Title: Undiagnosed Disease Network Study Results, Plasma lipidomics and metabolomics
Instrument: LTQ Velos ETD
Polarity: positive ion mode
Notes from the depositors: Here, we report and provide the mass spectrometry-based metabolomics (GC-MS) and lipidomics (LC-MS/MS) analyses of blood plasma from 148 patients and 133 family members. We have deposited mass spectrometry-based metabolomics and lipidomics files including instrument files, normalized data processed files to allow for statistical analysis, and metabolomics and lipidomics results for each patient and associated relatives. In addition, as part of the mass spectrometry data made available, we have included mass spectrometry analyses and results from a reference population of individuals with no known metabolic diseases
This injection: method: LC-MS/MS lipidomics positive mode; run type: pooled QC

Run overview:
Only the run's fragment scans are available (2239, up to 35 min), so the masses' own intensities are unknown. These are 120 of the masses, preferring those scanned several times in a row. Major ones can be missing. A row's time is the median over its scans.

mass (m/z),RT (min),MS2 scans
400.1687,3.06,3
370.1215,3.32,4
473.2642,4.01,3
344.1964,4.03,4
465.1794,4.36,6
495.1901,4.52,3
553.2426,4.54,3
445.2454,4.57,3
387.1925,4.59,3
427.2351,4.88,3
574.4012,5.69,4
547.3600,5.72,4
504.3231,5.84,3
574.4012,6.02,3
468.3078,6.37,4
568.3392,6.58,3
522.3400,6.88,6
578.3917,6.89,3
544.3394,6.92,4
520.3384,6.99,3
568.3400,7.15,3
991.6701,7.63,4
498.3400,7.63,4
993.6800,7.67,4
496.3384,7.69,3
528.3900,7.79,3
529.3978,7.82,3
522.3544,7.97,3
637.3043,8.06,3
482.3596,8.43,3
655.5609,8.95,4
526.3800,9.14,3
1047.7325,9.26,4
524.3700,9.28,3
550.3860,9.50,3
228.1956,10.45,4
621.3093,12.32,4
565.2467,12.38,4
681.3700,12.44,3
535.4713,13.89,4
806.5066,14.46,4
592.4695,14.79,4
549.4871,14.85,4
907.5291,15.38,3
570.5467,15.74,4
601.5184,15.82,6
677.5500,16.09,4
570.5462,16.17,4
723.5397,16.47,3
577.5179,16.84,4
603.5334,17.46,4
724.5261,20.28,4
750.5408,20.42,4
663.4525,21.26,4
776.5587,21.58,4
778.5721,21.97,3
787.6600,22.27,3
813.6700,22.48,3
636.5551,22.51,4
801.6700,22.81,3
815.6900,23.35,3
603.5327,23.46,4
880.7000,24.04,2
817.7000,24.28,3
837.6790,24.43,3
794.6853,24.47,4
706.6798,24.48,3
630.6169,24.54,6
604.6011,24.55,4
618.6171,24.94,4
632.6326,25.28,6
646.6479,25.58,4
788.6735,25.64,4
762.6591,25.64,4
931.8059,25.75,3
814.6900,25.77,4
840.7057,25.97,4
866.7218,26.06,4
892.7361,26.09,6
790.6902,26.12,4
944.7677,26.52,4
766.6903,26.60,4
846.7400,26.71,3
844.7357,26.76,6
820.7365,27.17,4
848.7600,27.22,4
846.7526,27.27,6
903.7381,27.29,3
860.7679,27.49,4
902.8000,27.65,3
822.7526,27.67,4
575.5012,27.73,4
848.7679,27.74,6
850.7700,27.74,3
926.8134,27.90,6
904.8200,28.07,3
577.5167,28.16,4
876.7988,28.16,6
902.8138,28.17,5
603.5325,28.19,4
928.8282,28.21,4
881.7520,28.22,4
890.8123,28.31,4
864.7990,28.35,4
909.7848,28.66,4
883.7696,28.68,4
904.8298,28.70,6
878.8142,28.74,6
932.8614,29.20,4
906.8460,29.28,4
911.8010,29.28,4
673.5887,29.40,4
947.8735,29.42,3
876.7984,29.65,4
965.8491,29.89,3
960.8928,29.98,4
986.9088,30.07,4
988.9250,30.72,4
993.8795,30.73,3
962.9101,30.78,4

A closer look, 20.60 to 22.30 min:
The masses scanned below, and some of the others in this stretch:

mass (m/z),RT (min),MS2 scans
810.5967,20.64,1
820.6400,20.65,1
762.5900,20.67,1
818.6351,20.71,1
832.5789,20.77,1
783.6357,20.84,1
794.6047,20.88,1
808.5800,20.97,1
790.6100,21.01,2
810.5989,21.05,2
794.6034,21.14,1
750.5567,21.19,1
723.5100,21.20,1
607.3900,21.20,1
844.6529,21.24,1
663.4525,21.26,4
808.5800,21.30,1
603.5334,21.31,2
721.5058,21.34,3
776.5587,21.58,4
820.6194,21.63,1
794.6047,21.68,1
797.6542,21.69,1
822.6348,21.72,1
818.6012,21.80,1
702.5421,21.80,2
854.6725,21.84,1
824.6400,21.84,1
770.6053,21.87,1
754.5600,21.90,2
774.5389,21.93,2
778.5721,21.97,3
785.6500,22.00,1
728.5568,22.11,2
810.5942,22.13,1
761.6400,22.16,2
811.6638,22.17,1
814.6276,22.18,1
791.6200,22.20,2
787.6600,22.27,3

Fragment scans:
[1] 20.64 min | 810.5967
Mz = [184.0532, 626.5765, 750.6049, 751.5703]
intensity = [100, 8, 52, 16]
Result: Ion formula probably C46H85NO8P+. This scan alone may not settle the call.

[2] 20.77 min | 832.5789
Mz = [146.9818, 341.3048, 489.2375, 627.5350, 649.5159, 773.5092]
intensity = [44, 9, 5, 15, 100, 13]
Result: A weak lead: PC 38:4, C46H84NO8P, [M+Na]+. Confidence 0.50.
Peaks: 773.5092 C43H75NaO8P+; 627.5350 C41H71O4+; 489.2375 C25H39NaO6P+; 341.3048 C21H41O3+; 146.9818 C2H5NaO4P+

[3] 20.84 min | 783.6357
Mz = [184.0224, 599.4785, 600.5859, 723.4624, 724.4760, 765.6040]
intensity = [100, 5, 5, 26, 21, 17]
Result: Ion formula probably C45H88N2O6P+. This scan alone may not settle the call.

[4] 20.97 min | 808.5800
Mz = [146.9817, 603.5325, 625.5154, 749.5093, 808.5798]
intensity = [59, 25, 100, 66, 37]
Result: Ion formula probably C44H84NNaO8P+. Confidence 0.64.
Peaks: 808.5798 precursor; 749.5093 C41H75NaO8P+; 146.9817 C2H5NaO4P+

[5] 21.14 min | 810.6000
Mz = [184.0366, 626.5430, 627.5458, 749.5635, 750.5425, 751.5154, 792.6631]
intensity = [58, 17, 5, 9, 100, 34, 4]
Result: Likely the lipid PC 38:4 (C46H84NO8P, [M+H]+). Confidence 0.80.
Peaks: 750.5425 C43H77NO7P+; 184.0366 C4H11NO5P+

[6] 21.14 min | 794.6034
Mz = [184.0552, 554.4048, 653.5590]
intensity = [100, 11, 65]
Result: Ion formula probably C46H85NO7P+. Much of the strong signal is not assigned to this ion.

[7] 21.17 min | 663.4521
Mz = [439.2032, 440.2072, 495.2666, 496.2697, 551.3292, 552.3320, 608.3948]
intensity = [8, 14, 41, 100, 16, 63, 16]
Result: [M+H]+ of C42H63O4P, probably Tris(2,4-di-tert-butylphenyl)phosphate, CC(C)(C)c1ccc(OP(=O)(Oc2ccc(C(C)(C)C)cc2C(C)(C)C)Oc2ccc(C(C)(C)C)cc2C(C)(C)C)c(C(C)(C)C)c1.

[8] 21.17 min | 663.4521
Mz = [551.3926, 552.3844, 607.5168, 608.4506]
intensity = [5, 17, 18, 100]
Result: The ion is C42H64O4P+. This scan alone may not settle the call. Much of the strong signal is not assigned to this ion.

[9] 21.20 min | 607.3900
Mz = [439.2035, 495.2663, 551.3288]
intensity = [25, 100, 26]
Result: C38H56O4P+; most likely C38H55O4P as [M+H]+. No structure assigned. Confidence 0.88. Likely class: Organic phosphoric acids and derivatives.
Peaks: 551.3288 C34H48O4P+; 495.2663 C30H40O4P+; 439.2035 C26H32O4P+
Candidates for C38H55O4P [M+H]+, with the chance of each: CC(C)(C)c1ccc(OP(=O)(Oc2ccc(C(C)(C)C)cc2C(C)(C)C)Oc2ccc(C(C)(C)C)cc2C(C)(C)C)cc1 (in silico): 0.16; (2-tert-butylphenyl) bis(2,4-ditert-butylphenyl) phosphate, CC(C)(C)c1ccc(OP(=O)(Oc2ccccc2C(C)(C)C)Oc2ccc(C(C)(C)C)cc2C(C)(C)C)c(C(C)(C)C)c1: 0.04; none of these: 0.80

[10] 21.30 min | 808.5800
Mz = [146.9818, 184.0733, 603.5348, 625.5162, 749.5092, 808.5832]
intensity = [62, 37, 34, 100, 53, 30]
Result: Ion formula probably C44H84NNaO8P+. Confidence 0.64.
Peaks: 808.5832 precursor; 749.5092 C41H75NaO8P+; 603.5348 C39H71O4+; 146.9818 C2H5NaO4P+

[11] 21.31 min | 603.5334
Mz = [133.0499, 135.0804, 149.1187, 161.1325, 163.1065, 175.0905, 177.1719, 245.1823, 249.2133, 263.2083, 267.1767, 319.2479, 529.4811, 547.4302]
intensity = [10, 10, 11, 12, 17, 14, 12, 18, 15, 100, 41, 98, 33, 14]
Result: Ion formula probably C39H71O4+.

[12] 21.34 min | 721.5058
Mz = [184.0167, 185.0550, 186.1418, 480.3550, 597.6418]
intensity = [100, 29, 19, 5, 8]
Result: Ion formula probably C38H73O12+. This scan alone may not settle the call.

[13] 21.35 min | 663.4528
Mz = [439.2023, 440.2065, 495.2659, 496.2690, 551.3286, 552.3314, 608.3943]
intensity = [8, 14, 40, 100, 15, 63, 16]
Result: [M+H]+ of C42H63O4P, probably Tris(2,4-di-tert-butylphenyl)phosphate, CC(C)(C)c1ccc(OP(=O)(Oc2ccc(C(C)(C)C)cc2C(C)(C)C)Oc2ccc(C(C)(C)C)cc2C(C)(C)C)c(C(C)(C)C)c1.

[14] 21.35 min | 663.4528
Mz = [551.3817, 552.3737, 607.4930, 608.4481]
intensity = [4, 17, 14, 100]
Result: The ion is C42H64O4P+. This scan alone may not settle the call. Much of the strong signal is not assigned to this ion.

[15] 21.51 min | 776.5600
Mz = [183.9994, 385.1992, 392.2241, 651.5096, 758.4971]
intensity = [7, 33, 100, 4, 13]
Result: The ion is C45H79NO7P+. This scan alone may not settle the call.

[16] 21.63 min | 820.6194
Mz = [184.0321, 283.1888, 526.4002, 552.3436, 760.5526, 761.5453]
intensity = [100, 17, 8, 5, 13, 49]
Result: Ion formula probably C48H87NO7P+. This scan alone may not settle the call.

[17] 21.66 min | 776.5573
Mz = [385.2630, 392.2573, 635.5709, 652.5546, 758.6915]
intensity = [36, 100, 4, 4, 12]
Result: C45H79NO7P+; most likely C45H78NO7P as [M+H]+. No structure assigned. This scan alone may not settle the call. Confidence 0.74.

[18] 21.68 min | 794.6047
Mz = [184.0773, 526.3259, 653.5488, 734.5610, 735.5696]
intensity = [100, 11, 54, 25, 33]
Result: Ion formula probably C46H85NO7P+. Confidence 0.81.
Peaks: 735.5696 C44H80O6P+; 734.5610 C44H79O6P+•

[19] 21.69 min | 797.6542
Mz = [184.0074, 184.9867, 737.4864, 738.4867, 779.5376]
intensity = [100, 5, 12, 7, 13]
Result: A weak lead: SM 41:3;O2, C46H89N2O6P, [M+H]+. This scan alone may not settle the call. Confidence 0.57.

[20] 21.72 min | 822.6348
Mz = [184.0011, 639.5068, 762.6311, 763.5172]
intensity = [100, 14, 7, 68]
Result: C48H89NO7P+; most likely C48H88NO7P as [M+H]+. No structure assigned. This scan alone may not settle the call. Confidence 0.75.
Peaks: 184.0011 C3H7NO6P+

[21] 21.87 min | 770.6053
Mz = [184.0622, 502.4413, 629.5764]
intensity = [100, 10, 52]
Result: Ion formula probably C44H85NO7P+.

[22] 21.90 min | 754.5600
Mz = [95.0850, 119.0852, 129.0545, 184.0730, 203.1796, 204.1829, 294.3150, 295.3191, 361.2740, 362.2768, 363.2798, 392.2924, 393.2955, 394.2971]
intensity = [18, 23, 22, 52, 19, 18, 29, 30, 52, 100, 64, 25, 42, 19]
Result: Small ions: 129.0545 C6H9O3+, 119.0852 C9H11+, 95.0850 C7H11+. Formula: undetermined. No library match.

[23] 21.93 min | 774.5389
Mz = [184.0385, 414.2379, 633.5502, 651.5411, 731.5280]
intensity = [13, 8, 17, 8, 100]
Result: Ion formula probably C43H78NNaO7P+. This scan alone may not settle the call.

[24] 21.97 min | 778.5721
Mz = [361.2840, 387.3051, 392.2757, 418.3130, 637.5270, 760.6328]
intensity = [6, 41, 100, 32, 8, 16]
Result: Ion formula probably C45H81NO7P+.

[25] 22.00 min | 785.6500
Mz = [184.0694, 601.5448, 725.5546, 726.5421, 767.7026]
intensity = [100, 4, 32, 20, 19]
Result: The ion is C45H90N2O6P+.

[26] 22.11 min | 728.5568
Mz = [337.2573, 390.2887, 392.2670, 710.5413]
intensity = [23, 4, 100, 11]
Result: The ion is C41H79NO7P+. This scan alone may not settle the call. Confidence 0.92.

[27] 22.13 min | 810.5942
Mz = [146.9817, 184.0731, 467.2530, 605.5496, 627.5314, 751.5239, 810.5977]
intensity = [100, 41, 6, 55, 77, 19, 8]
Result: Ion formula probably C44H86NNaO8P+. This scan alone may not settle the call. Confidence 0.87.
Peaks: 810.5977 precursor; 751.5239 C41H77NaO8P+; 467.2530 C23H41NaO6P+; 146.9817 C2H5NaO4P+

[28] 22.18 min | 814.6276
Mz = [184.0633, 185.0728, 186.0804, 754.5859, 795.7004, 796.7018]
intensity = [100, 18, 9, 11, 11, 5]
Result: The ion is C46H89NO8P+. This scan alone may not settle the call.

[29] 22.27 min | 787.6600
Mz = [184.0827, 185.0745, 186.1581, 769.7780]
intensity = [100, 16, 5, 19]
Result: Ion formula probably C45H90N2O6P+. What was isolated is the M+2 isotope of that ion.

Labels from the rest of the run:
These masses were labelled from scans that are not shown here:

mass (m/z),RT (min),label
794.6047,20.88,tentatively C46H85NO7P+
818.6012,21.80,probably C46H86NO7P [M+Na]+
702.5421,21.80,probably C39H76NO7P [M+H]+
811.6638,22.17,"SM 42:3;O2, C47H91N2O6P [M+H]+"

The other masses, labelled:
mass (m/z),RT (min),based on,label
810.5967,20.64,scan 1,tentatively C46H85NO8P+
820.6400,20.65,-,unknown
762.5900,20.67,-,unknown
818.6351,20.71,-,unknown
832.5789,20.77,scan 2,"tentatively PC 38:4, C46H84NO8P [M+Na]+"
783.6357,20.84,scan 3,tentatively C45H88N2O6P+
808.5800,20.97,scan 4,tentatively C44H84NNaO8P+
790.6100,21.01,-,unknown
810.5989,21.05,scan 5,"likely PC 38:4, C46H84NO8P [M+H]+"
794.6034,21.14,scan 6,tentatively C46H85NO7P+ (the spectrum may be mixed)
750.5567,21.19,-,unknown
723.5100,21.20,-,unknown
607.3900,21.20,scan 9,probably C38H55O4P [M+H]+
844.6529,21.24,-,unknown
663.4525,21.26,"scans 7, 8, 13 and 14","likely Tris(2,4-di-tert-butylphenyl)phosphate, C42H63O4P [M+H]+, usually a lab contaminant"
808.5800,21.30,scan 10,tentatively C44H84NNaO8P+
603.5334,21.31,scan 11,tentatively C39H71O4+
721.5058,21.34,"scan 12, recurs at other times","tentatively C38H73O12+ (perhaps background, or a peak's tail)"
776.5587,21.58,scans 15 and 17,probably C45H78NO7P [M+H]+
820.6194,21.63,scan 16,tentatively C48H87NO7P+
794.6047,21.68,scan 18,tentatively C46H85NO7P+
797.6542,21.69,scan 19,"tentatively SM 41:3;O2, C46H89N2O6P [M+H]+"
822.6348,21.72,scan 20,probably C48H88NO7P [M+H]+
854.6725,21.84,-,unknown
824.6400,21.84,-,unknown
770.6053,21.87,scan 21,tentatively C44H85NO7P+
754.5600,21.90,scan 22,unknown
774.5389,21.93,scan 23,tentatively C43H78NNaO7P+
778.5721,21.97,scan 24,tentatively C45H81NO7P+
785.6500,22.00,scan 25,probably C45H90N2O6P+
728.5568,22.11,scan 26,probably C41H79NO7P+
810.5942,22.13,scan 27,tentatively C44H86NNaO8P+
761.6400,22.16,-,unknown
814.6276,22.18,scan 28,probably C46H89NO8P+
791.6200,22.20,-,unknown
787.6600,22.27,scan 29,perhaps an isotope peak of C45H90N2O6P+